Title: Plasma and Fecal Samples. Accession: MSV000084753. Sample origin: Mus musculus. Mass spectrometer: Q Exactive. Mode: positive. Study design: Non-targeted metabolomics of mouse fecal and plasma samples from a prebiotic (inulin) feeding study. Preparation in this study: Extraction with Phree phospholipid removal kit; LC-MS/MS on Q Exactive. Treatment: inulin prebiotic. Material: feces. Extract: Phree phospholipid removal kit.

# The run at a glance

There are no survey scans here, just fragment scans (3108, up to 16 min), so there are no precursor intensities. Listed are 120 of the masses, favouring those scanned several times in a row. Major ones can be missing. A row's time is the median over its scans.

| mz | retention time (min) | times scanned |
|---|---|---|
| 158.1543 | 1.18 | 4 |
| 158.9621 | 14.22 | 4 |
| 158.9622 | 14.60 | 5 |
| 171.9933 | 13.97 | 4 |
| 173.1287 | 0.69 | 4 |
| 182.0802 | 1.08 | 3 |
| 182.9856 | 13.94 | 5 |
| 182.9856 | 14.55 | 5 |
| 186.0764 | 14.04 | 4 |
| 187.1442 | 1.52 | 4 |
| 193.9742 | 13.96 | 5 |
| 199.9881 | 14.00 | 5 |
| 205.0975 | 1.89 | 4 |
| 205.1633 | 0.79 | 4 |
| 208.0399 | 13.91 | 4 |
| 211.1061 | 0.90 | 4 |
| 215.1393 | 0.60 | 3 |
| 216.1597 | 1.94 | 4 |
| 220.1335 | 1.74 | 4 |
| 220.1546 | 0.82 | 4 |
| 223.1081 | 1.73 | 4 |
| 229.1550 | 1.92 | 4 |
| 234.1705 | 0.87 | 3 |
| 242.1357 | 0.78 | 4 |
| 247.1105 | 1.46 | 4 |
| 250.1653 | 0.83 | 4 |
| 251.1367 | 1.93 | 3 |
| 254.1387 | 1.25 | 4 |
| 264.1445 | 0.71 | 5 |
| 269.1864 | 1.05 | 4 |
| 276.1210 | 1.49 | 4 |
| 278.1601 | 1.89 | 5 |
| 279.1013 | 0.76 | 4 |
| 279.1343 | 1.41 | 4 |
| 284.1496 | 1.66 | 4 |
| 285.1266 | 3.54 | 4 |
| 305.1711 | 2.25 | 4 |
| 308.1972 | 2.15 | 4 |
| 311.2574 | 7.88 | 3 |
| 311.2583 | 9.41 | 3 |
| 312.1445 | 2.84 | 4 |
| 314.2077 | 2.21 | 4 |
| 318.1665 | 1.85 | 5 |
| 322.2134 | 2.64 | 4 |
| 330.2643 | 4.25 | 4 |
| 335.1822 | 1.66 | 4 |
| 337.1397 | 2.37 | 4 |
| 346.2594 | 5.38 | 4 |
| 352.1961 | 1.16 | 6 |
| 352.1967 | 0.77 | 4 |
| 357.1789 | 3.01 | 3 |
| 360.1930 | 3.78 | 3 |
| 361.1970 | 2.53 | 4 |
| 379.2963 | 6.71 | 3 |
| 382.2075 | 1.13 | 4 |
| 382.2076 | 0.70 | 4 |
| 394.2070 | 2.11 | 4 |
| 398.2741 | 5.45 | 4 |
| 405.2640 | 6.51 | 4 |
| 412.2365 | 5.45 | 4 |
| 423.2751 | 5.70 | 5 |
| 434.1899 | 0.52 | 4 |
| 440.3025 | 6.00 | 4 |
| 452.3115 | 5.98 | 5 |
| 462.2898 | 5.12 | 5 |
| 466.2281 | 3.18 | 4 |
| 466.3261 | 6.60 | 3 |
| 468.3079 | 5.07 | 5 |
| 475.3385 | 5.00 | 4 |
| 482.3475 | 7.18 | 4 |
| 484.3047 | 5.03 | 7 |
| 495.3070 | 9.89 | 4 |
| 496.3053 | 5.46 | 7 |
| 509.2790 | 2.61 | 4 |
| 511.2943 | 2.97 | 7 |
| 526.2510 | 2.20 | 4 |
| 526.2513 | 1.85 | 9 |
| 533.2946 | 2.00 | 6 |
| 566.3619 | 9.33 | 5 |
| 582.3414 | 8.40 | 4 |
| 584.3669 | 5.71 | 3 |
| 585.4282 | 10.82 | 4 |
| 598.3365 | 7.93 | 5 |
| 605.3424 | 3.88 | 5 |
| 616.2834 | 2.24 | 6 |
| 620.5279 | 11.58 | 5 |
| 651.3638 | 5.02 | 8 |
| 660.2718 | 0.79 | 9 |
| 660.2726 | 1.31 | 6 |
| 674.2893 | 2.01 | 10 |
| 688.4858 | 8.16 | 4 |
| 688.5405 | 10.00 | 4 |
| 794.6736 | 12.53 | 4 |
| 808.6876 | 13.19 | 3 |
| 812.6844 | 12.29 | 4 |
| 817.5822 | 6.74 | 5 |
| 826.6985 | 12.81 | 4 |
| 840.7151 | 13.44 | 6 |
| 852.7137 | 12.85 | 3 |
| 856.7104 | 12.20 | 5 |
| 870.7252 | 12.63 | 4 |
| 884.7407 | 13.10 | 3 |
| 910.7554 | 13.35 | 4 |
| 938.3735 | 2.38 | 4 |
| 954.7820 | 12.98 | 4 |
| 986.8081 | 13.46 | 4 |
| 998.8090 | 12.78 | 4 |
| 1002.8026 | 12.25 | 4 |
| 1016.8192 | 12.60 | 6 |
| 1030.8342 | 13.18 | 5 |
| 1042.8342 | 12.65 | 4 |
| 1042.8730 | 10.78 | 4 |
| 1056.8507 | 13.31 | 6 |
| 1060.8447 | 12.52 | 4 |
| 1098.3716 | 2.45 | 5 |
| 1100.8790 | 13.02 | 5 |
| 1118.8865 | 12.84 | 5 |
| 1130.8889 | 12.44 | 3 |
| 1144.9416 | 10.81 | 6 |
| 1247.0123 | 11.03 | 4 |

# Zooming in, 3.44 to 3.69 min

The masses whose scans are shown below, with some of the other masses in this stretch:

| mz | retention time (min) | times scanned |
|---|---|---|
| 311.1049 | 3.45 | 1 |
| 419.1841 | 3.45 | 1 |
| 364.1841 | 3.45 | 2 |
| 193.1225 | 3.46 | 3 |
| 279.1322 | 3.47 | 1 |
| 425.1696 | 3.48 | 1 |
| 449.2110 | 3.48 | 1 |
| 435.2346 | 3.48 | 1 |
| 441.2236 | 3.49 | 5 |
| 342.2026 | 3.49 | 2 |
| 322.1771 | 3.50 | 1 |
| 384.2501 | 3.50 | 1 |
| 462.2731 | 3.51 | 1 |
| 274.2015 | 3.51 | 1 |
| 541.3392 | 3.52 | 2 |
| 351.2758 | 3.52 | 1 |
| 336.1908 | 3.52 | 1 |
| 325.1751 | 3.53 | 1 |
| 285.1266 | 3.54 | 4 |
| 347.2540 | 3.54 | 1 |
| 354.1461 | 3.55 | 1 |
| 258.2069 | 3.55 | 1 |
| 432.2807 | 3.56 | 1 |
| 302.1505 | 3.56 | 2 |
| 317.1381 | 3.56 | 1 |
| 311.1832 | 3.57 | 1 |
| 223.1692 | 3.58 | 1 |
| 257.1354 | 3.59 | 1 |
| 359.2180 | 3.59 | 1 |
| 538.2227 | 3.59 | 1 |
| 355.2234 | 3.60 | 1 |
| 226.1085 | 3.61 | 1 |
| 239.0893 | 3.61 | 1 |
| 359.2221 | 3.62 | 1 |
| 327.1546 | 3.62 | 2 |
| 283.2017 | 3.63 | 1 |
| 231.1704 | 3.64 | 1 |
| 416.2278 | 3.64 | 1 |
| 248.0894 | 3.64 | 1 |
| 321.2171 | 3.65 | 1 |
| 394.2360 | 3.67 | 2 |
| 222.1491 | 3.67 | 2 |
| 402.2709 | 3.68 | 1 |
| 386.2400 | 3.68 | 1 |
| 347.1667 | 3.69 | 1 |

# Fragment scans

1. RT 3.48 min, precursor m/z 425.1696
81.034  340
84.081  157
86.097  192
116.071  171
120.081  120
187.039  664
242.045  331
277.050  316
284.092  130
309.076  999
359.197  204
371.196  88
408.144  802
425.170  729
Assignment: Neutral losses: NH3 to 408.144. By mass alone: 120.081 C8H10N+, 116.071 C5H10NO2+, 86.097 C5H12N+, 84.081 C5H10N+, 81.034 C5H5O+. Often a marker: 86.097 (leucine or isoleucine immonium), 84.081 (lysine or pipecolate immonium); isomers are possible. Candidate ion formulas, none certain: C23H25N2O6+ 0.47; C15H29N4O8S+ 0.32. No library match.

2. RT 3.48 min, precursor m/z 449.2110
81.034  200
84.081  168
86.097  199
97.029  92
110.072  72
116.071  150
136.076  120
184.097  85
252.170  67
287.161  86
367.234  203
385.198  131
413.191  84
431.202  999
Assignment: Neutral losses: H2O to 431.202. By mass alone: 136.076 C8H10NO+, 116.071 C5H10NO2+, 97.029 C5H5O2+, 86.097 C5H12N+, 84.081 C5H10N+, 81.034 C5H5O+. Often a marker: 86.097 (leucine or isoleucine immonium), 84.081 (lysine or pipecolate immonium); isomers are possible. No formula scored well. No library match.

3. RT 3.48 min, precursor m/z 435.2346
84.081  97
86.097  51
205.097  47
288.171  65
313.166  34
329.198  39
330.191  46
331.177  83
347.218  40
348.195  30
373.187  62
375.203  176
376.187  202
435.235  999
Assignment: By mass alone: 86.097 C5H12N+, 84.081 C5H10N+. Often a marker: 86.097 (leucine or isoleucine immonium), 84.081 (lysine or pipecolate immonium); isomers are possible. No formula scored well. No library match.

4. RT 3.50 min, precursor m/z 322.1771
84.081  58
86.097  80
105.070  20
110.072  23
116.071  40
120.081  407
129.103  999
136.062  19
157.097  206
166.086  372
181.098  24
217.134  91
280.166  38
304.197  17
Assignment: Likely formula C16H23N3O4 ([M+H]+, ion C16H24N3O4+).
Peak assignments: 217.134 C13H17N2O+; 166.086 C9H12NO2+; 157.097 C7H13N2O2+; 129.103 C6H13N2O+; 120.081 C8H10N+; 86.097 C5H12N+; 84.081 C5H10N+

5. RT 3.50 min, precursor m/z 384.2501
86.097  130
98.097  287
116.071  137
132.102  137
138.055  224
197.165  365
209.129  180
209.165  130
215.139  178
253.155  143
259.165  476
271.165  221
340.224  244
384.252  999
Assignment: Ion formula probably C19H34N3O5+.
Peak assignments: 384.252 C19H34N3O5+ (precursor); 340.224 C17H30N3O4+ (loss of C2H4O); 271.165 C13H23N2O4+; 259.165 C12H23N2O4+; 253.155 C13H21N2O3+; 215.139 C10H19N2O3+; 209.165 C12H21N2O+; 209.129 C11H17N2O2+; 197.165 C11H21N2O+; 138.055 C7H8NO2+; 132.102 C6H14NO2+; 116.071 C5H10NO2+; 98.097 C6H12N+; 86.097 C5H12N+

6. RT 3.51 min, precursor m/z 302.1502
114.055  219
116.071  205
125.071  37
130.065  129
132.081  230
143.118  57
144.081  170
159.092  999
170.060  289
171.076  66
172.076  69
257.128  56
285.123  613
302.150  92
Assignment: Level 3: C16H19N3O3 | [M+H]+ | trp-pro or isomer | NC(Cc1c[nH]c2ccccc12)C(=O)N1CCCC1C(=O)O. Belongs to Carboxylic acids and derivatives.
Peak assignments: 302.150 C16H20N3O3+ (precursor); 285.123 C16H17N2O3+ (loss of NH3); 257.128 C15H17N2O2+ (loss of CH3NO); 170.060 C11H8NO+; 159.092 C10H11N2+; 144.081 C10H10N+; 132.081 C9H10N+

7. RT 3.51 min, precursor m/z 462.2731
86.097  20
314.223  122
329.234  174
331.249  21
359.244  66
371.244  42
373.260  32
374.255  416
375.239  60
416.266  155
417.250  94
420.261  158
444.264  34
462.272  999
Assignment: No formula scored well. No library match.

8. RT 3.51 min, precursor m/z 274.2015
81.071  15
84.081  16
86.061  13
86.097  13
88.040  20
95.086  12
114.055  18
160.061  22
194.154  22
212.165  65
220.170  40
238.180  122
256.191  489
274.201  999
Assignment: Likely formula C14H27NO4 ([M+H]+, ion C14H28NO4+).
Peak assignments: 274.201 C14H28NO4+ (precursor); 256.191 C14H26NO3+ (loss of H2O); 238.180 C14H24NO2+ (loss of 2 H2O); 220.170 C14H22NO+ (loss of 3 H2O); 212.165 C12H22NO2+ (loss of C2H6O2); 194.154 C12H20NO+; 160.061 C6H10NO4+; 88.040 C3H6NO2+

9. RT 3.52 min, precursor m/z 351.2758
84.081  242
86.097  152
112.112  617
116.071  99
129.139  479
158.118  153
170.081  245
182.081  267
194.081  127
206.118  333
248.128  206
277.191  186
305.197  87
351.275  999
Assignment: Likely formula C19H34N4O2 ([M+H]+, ion C19H35N4O2+).
Possible structures for C19H34N4O2 [M+H]+ (probability): NCCCNCCCCNCCCNC(=O)CCc1ccc(O)cc1 46%; NCCCNCCCCNCCCNC(=O)CCc1ccccc1O 5%; COc1ccc(CC(=O)NCCCNCCCCNCCCN)cc1 3%; other 46%
Peak assignments: 351.275 C19H35N4O2+ (precursor); 277.191 C16H25N2O2+ (loss of C3H10N2); 206.118 C12H16NO2+; 158.118 C8H16NO2+; 129.139 C7H17N2+; 116.071 C5H10NO2+; 112.112 C7H14N+; 86.097 C5H12N+; 84.081 C5H10N+

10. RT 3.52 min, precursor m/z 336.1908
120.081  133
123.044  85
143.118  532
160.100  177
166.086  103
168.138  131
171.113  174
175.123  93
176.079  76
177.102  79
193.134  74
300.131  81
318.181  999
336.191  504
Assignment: Likely formula C17H25N3O4 ([M+H]+, ion C17H26N3O4+).
Possible structures for C17H25N3O4 [M+H]+ (probability): Gly-Leu-Phe, CC(C)CC(NC(=O)CN)C(=O)NC(Cc1ccccc1)C(=O)O 13%; CC(C)CC(N)C(=O)N(C(=O)CN)C(Cc1ccccc1)C(=O)O 4%; other 83%
Peak assignments: 336.191 C17H26N3O4+ (precursor); 318.181 C17H24N3O3+ (loss of H2O); 193.134 C11H17N2O+; 177.102 C10H13N2O+; 175.123 C11H15N2+; 171.113 C8H15N2O2+; 168.138 C10H18NO+; 166.086 C9H12NO2+; 160.100 C10H12N2+•; 143.118 C7H15N2O+; 123.044 C7H7O2+; 120.081 C8H10N+

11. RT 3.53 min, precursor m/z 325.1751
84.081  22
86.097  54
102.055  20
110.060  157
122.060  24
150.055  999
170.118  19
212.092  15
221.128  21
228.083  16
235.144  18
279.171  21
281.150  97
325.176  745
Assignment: Ion formula probably C16H25N2O5+. Another ion of the same compound would help confirm this.
Peak assignments: 325.176 C16H25N2O5+ (precursor); 281.150 C14H21N2O4+ (loss of C2H4O); 150.055 C8H8NO2+; 110.060 C6H8NO+; 86.097 C5H12N+

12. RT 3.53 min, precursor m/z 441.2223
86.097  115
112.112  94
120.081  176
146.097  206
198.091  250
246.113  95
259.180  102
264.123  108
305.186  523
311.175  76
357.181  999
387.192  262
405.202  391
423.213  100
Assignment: Likely formula C21H32N2O8 ([M+H]+, ion C21H33N2O8+). Class: Carboxylic acids and derivatives.
Peak assignments: 423.213 C21H31N2O7+ (loss of H2O); 405.202 C21H29N2O6+ (loss of 2 H2O); 387.192 C21H27N2O5+ (loss of 3 H2O); 357.181 C20H25N2O4+; 311.175 C19H23N2O2+; 305.186 C17H25N2O3+; 264.123 C14H18NO4+; 259.180 C16H23N2O+; 246.113 C14H16NO3+; 198.091 C13H12NO+; 146.097 C10H12N+; 120.081 C8H10N+; 112.112 C7H14N+; 86.097 C5H12N+

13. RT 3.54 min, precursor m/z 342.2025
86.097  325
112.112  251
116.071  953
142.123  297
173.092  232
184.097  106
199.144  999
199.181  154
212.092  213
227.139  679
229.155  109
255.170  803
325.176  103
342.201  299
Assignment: Likely formula C16H27N3O5 ([M+H]+, ion C16H28N3O5+).
Peak assignments: 342.201 C16H28N3O5+ (precursor); 325.176 C16H25N2O5+ (loss of NH3); 255.170 C13H23N2O3+ (loss of C3H5NO2); 229.155 C11H21N2O3+; 227.139 C11H19N2O3+; 212.092 C10H14NO4+; 199.181 C11H23N2O+; 199.144 C10H19N2O2+; 184.097 C9H14NO3+; 173.092 C7H13N2O3+; 142.123 C8H16NO+; 116.071 C5H10NO2+; 112.112 C7H14N+; 86.097 C5H12N+

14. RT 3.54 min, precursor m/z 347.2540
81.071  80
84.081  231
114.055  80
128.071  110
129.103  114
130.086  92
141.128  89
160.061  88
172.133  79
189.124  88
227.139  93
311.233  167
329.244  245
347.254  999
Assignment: Ion formula probably C17H35N2O5+.
Possible structures for C17H34N2O5 [M+H]+ (probability): N(2)-acetyl-N(6)-(1,4-dihydroxynonan-3-yl)-lysine, CCCCCC(O)C(CCO)NCCCCC(NC(C)=O)C(=O)O 48%; other 52%
Peak assignments: 347.254 C17H35N2O5+ (precursor); 329.244 C17H33N2O4+ (loss of H2O); 311.233 C17H31N2O3+ (loss of 2 H2O); 189.124 C8H17N2O3+; 172.133 C9H18NO2+; 160.061 C6H10NO4+; 141.128 C9H17O+; 130.086 C6H12NO2+; 129.103 C6H13N2O+; 128.071 C6H10NO2+; 114.055 C5H8NO2+; 84.081 C5H10N+; 81.071 C6H9+

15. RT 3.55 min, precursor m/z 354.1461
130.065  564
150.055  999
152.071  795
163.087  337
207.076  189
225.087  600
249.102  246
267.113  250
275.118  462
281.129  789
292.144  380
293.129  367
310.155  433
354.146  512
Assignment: Likely formula C19H19N3O4 ([M+H]+, ion C19H20N3O4+).
Possible structures for C19H19N3O4 [M+H]+ (probability): Cc1ncc(CO)c(C2NC(C(=O)O)Cc3c2[nH]c2ccccc32)c1O 46%; Cc1ncc(CO)c(C=NC(Cc2c[nH]c3ccccc23)C(=O)O)c1O 9%; O=C(O)C1=CC(=CC=NC(Cc2c[nH]c3ccccc23)C(=O)O)CCN1 3%; other 42%
Peak assignments: 354.146 C19H20N3O4+ (precursor); 310.155 C18H20N3O2+ (loss of CO2); 293.129 C18H17N2O2+ (loss of CH3NO2); 292.144 C18H18N3O+ (loss of CH2O3); 281.129 C17H17N2O2+ (loss of C2H3NO2); 275.118 C18H15N2O+ (loss of CH5NO3); 267.113 C16H15N2O2+ (loss of C3H5NO2); 249.102 C16H13N2O+; 225.087 C10H13N2O4+; 207.076 C10H11N2O3+; 163.087 C9H11N2O+; 152.071 C8H10NO2+; 150.055 C8H8NO2+; 130.065 C9H8N+

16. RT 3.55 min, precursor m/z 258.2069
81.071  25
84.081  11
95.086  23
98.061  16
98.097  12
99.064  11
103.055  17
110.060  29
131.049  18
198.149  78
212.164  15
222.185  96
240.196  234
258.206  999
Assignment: Likely formula C14H27NO3 ([M+H]+, ion C14H28NO3+).
Possible structures for C14H27NO3 [M+H]+ (probability): CC1NC(CCCCCCCC(=O)O)CCC1O 15%; other 85%
Peak assignments: 258.206 C14H28NO3+ (precursor); 240.196 C14H26NO2+ (loss of H2O); 222.185 C14H24NO+ (loss of 2 H2O); 212.164 C12H22NO2+ (loss of C2H6O); 198.149 C11H20NO2+ (loss of C3H8O); 110.060 C6H8NO+; 103.055 C8H7+; 98.097 C6H12N+; 98.061 C5H8NO+; 95.086 C7H11+; 84.081 C5H10N+; 81.071 C6H9+

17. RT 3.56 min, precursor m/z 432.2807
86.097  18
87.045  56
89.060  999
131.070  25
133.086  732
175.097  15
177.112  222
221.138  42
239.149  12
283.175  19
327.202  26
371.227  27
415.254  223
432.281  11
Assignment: [M+NH4]+ of C18H38O10, probably Nonaethylene glycol, OCCOCCOCCOCCOCCOCCOCCOCCOCCO. Class: Organooxygen compounds.
Possible structures for C18H38O10 [M+NH4]+ (probability): Nonaethylene glycol, OCCOCCOCCOCCOCCOCCOCCOCCOCCO 88%; other 12%
Peak assignments: 432.281 C18H42NO10+ (precursor); 415.254 C18H39O10+ (loss of NH3); 221.138 C10H21O5+ from *CCOCCOCCOCCOCCO; 177.112 C8H17O4+ from *CCOCCOCCOCCO; 133.086 C6H13O3+ from *CCOCCOCCO; 89.060 C4H9O2+ from *CCOCCO; 87.045 C4H7O2+

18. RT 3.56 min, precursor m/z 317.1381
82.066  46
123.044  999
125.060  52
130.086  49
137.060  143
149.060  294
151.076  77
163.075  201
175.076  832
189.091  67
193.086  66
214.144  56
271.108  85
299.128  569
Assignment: Composition C18H21O5+; not identified further.
Peak assignments: 299.128 C18H19O4+ (loss of H2O); 193.086 C11H13O3+; 189.091 C12H13O2+; 175.076 C11H11O2+; 163.075 C10H11O2+; 151.076 C9H11O2+; 149.060 C9H9O2+; 137.060 C8H9O2+; 125.060 C7H9O2+; 123.044 C7H7O2+

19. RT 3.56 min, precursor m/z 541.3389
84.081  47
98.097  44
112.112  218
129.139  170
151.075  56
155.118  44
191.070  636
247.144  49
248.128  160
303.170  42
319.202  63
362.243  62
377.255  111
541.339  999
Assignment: Likely formula C30H44N4O5 ([M+H]+, ion C30H45N4O5+).
Peak assignments: 541.339 C30H45N4O5+ (precursor); 377.255 C20H33N4O3+; 362.243 C20H32N3O3+; 319.202 C18H27N2O3+; 303.170 C17H23N2O3+; 248.128 C14H18NO3+; 247.144 C14H19N2O2+; 191.070 C11H11O3+; 155.118 C8H15N2O+; 151.075 C9H11O2+; 129.139 C7H17N2+; 112.112 C7H14N+; 98.097 C6H12N+; 84.081 C5H10N+

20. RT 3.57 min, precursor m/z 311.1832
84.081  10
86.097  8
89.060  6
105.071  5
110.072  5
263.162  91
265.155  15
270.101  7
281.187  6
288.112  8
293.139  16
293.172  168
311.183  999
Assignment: Ion formula probably C15H28NaO5+.
Peak assignments: 311.183 C15H28NaO5+ (precursor); 293.172 C15H26NaO4+ (loss of H2O); 263.162 C14H24NaO3+ (loss of CH4O2)

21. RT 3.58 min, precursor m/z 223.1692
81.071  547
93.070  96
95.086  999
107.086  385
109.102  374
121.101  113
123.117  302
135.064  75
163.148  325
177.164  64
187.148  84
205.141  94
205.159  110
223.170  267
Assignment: Composition C14H23O2+; not identified further.
Peak assignments: 223.170 C14H23O2+ (precursor); 205.159 C14H21O+ (loss of H2O); 187.148 C14H19+ (loss of 2 H2O); 177.164 C13H21+ (loss of CH2O2); 163.148 C12H19+ (loss of C2H4O2); 123.117 C9H15+; 121.101 C9H13+; 109.102 C8H13+; 107.086 C8H11+; 95.086 C7H11+; 93.070 C7H9+; 81.071 C6H9+

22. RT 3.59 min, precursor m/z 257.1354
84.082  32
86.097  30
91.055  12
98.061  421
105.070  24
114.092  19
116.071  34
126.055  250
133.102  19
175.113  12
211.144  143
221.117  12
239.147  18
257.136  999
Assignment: By mass alone: 105.070 C8H9+. No formula scored well. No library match.

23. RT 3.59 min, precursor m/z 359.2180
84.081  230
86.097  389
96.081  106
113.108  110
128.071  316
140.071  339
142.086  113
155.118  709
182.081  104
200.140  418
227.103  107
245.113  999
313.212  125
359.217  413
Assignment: Likely formula C17H30N2O6 ([M+H]+, ion C17H31N2O6+). Class: Carboxylic acids and derivatives. A better scan would help confirm this.
Peak assignments: 359.217 C17H31N2O6+ (precursor); 313.212 C16H29N2O4+ (loss of CH2O2); 245.113 C10H17N2O5+; 227.103 C10H15N2O4+; 182.081 C9H12NO3+; 155.118 C8H15N2O+; 142.086 C7H12NO2+; 140.071 C7H10NO2+; 128.071 C6H10NO2+; 113.108 C6H13N2+; 96.081 C6H10N+; 86.097 C5H12N+; 84.081 C5H10N+

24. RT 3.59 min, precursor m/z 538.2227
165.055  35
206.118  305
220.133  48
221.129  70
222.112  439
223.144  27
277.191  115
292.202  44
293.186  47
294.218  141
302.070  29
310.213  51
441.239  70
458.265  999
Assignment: Likely formula C25H35N3O8S ([M+H]+, ion C25H36N3O8S+).
Peak assignments: 458.265 C25H36N3O5+ (loss of SO3); 441.239 C25H33N2O5+ (loss of H3NO3S); 310.213 C16H28N3O3+; 294.218 C16H28N3O2+; 293.186 C16H25N2O3+; 292.202 C16H26N3O2+; 277.191 C16H25N2O2+; 222.112 C12H16NO3+; 221.129 C12H17N2O2+; 220.133 C13H18NO2+; 206.118 C12H16NO2+

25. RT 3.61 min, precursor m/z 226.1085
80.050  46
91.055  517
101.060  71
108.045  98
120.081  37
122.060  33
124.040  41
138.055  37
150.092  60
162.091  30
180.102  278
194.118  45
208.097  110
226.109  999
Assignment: [M+H]+ of C12H11N5; best candidate, uncertain: N-Benzyladenine, c1ccc(CNc2ncnc3nc[nH]c23)cc1.

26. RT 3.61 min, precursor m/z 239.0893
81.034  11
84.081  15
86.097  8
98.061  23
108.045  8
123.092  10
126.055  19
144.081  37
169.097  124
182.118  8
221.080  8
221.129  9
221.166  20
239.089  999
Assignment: By mass alone: 144.081 C10H10N+, 123.092 C7H11N2+, 108.045 C6H6NO+, 98.061 C5H8NO+, 86.097 C5H12N+, 84.081 C5H10N+, 81.034 C5H5O+. Candidate ion formulas, none certain: C6H16N4O4P+ 0.19. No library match.

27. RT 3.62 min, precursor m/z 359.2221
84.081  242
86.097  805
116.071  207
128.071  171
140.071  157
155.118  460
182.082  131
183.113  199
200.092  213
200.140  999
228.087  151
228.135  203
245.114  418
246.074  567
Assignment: By mass alone: 140.071 C7H10NO2+, 128.071 C6H10NO2+, 116.071 C5H10NO2+, 86.097 C5H12N+, 84.081 C5H10N+. Often a marker: 86.097 (leucine or isoleucine immonium), 84.081 (lysine or pipecolate immonium); isomers are possible. No formula scored well. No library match.

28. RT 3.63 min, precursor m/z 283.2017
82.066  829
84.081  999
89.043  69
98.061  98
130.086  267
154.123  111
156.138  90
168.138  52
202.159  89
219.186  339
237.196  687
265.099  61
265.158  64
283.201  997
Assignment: Composition C15H27N2O3+; not identified further. Class: Carboxylic acids and derivatives.
Peak assignments: 283.201 C15H27N2O3+ (precursor); 237.196 C14H25N2O+ (loss of CH2O2); 219.186 C14H23N2+ (loss of CH2O2 + H2O); 202.159 C14H20N+; 168.138 C10H18NO+; 156.138 C9H18NO+; 154.123 C9H16NO+; 130.086 C6H12NO2+; 98.061 C5H8NO+; 84.081 C5H10N+; 82.066 C5H8N+

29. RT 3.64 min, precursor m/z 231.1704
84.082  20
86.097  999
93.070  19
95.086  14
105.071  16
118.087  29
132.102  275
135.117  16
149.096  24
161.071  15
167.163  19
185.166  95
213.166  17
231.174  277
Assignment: Likely formula C11H22N2O3 ([M+H]+, ion C11H23N2O3+). Class: Carboxylic acids and derivatives.
Possible structures for C11H22N2O3 [M+H]+ (probability): Valylleucine, CC(C)CC(NC(=O)C(N)C(C)C)C(=O)O 25%; ValylIsoleucine, CCC(C)C(NC(=O)C(N)C(C)C)C(=O)O 11%; Leucylvaline, CC(C)CC(N)C(=O)NC(C(=O)O)C(C)C 4%; other 60%
Peak assignments: 185.166 C10H21N2O+ (loss of CH2O2); 132.102 C6H14NO2+ (loss of C5H9NO); 86.097 C5H12N+

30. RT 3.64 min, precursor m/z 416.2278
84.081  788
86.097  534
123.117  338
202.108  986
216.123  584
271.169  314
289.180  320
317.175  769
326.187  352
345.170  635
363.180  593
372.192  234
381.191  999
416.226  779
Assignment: Composition C20H34NO8+; not identified further. A better scan would help confirm this.
Peak assignments: 416.226 C20H34NO8+ (precursor); 381.191 C20H29O7+ (loss of H2O + NH3); 363.180 C20H27O6+ (loss of 2 H2O + NH3); 345.170 C20H25O5+; 317.175 C19H25O4+; 289.180 C18H25O3+; 271.169 C18H23O2+; 216.123 C10H18NO4+; 202.108 C9H16NO4+; 123.117 C9H15+

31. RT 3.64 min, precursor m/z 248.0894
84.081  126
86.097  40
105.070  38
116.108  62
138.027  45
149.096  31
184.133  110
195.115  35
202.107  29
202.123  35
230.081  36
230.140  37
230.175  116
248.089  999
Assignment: Ion formula probably C11H15NNaO4+.

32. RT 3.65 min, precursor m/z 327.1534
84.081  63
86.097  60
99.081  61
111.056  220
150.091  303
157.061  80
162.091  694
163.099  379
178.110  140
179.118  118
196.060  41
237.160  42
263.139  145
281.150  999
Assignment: Ion formula probably C15H23N2O6+. A better scan would help confirm this.
Peak assignments: 281.150 C14H21N2O4+ (loss of CH2O2); 263.139 C14H19N2O3+ (loss of CH2O2 + H2O); 237.160 C13H21N2O2+ (loss of C2H2O4); 196.060 C9H10NO4+; 179.118 C10H15N2O+; 178.110 C10H14N2O+•; 163.099 C10H13NO+•; 162.091 C10H12NO+; 157.061 C6H9N2O3+; 150.091 C9H12NO+; 111.056 C5H7N2O+; 99.081 C6H11O+; 86.097 C5H12N+; 84.081 C5H10N+

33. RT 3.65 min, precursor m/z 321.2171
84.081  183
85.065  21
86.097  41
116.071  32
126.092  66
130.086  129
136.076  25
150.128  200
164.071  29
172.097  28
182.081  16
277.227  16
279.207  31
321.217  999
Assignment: Likely formula C18H28N2O3 ([M+H]+, ion C18H29N2O3+). Class: Carboxylic acids and derivatives.
Peak assignments: 321.217 C18H29N2O3+ (precursor); 279.207 C16H27N2O2+ (loss of C2H2O); 277.227 C17H29N2O+ (loss of CO2); 182.081 C9H12NO3+; 172.097 C8H14NO3+; 164.071 C9H10NO2+; 150.128 C10H16N+; 136.076 C8H10NO+; 130.086 C6H12NO2+; 126.092 C7H12NO+; 116.071 C5H10NO2+; 86.097 C5H12N+; 85.065 C5H9O+; 84.081 C5H10N+

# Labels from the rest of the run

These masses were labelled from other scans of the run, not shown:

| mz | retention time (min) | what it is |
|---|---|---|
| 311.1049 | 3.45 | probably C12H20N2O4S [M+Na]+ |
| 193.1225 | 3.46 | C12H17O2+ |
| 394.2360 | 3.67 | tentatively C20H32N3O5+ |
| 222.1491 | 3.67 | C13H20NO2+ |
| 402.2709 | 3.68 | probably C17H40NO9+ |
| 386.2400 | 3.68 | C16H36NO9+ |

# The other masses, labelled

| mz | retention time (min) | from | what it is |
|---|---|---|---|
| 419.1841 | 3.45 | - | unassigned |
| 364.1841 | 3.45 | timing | probably [M+Na]+ of the molecule that gives 342.2026 (C16H27N3O5) |
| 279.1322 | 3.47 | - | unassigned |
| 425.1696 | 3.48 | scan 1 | unassigned |
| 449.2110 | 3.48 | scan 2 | unassigned |
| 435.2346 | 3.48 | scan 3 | unassigned |
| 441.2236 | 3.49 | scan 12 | probably C21H32N2O8 [M+H]+ |
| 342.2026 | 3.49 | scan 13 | probably C16H27N3O5 [M+H]+ |
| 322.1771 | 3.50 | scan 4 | probably C16H23N3O4 [M+H]+ |
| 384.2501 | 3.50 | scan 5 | tentatively C19H34N3O5+ |
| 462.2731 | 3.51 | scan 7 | unassigned |
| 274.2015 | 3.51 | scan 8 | probably C14H27NO4 [M+H]+ |
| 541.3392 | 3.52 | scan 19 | probably C30H44N4O5 [M+H]+ |
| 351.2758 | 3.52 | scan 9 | probably C19H34N4O2 [M+H]+ |
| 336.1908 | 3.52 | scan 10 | probably C17H25N3O4 [M+H]+ |
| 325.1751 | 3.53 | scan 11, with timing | probably [M+H-NH3]+ of the molecule that gives 342.2026 (C16H27N3O5) |
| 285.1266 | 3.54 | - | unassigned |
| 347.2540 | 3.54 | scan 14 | tentatively C17H35N2O5+ |
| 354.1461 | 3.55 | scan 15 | probably C19H19N3O4 [M+H]+ |
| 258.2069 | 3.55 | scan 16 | probably C14H27NO3 [M+H]+ |
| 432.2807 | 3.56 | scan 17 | likely Nonaethylene glycol, C18H38O10 [M+NH4]+, usually a lab contaminant |
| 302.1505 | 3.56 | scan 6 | tentatively trp-pro or an isomer, C16H19N3O3 [M+H]+ |
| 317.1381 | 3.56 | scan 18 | C18H21O5+ |
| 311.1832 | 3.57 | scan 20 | tentatively C15H28NaO5+ |
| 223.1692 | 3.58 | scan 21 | C14H23O2+ |
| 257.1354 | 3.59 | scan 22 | unassigned |
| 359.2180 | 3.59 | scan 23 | probably C17H30N2O6 [M+H]+ |
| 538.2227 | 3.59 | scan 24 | probably C25H35N3O8S [M+H]+ |
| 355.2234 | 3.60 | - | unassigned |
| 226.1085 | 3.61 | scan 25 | tentatively N-Benzyladenine, C12H11N5 [M+H]+ |
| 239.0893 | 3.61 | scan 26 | unassigned |
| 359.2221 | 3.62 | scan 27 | unassigned |
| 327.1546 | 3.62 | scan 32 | tentatively C15H23N2O6+ |
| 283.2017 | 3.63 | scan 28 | C15H27N2O3+ |
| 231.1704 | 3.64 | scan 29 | probably C11H22N2O3 [M+H]+ |
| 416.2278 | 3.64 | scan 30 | probably C20H34NO8+ |
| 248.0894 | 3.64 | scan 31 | tentatively C11H15NNaO4+ |
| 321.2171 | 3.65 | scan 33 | probably C18H28N2O3 [M+H]+ |
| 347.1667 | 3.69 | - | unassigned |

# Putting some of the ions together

- At 3.49 min, 3 masses probably come from one molecule, C16H27N3O5: 342.2026 [M+H]+, 364.1841 [M+Na]+ and 325.1751 [M+H-NH3]+.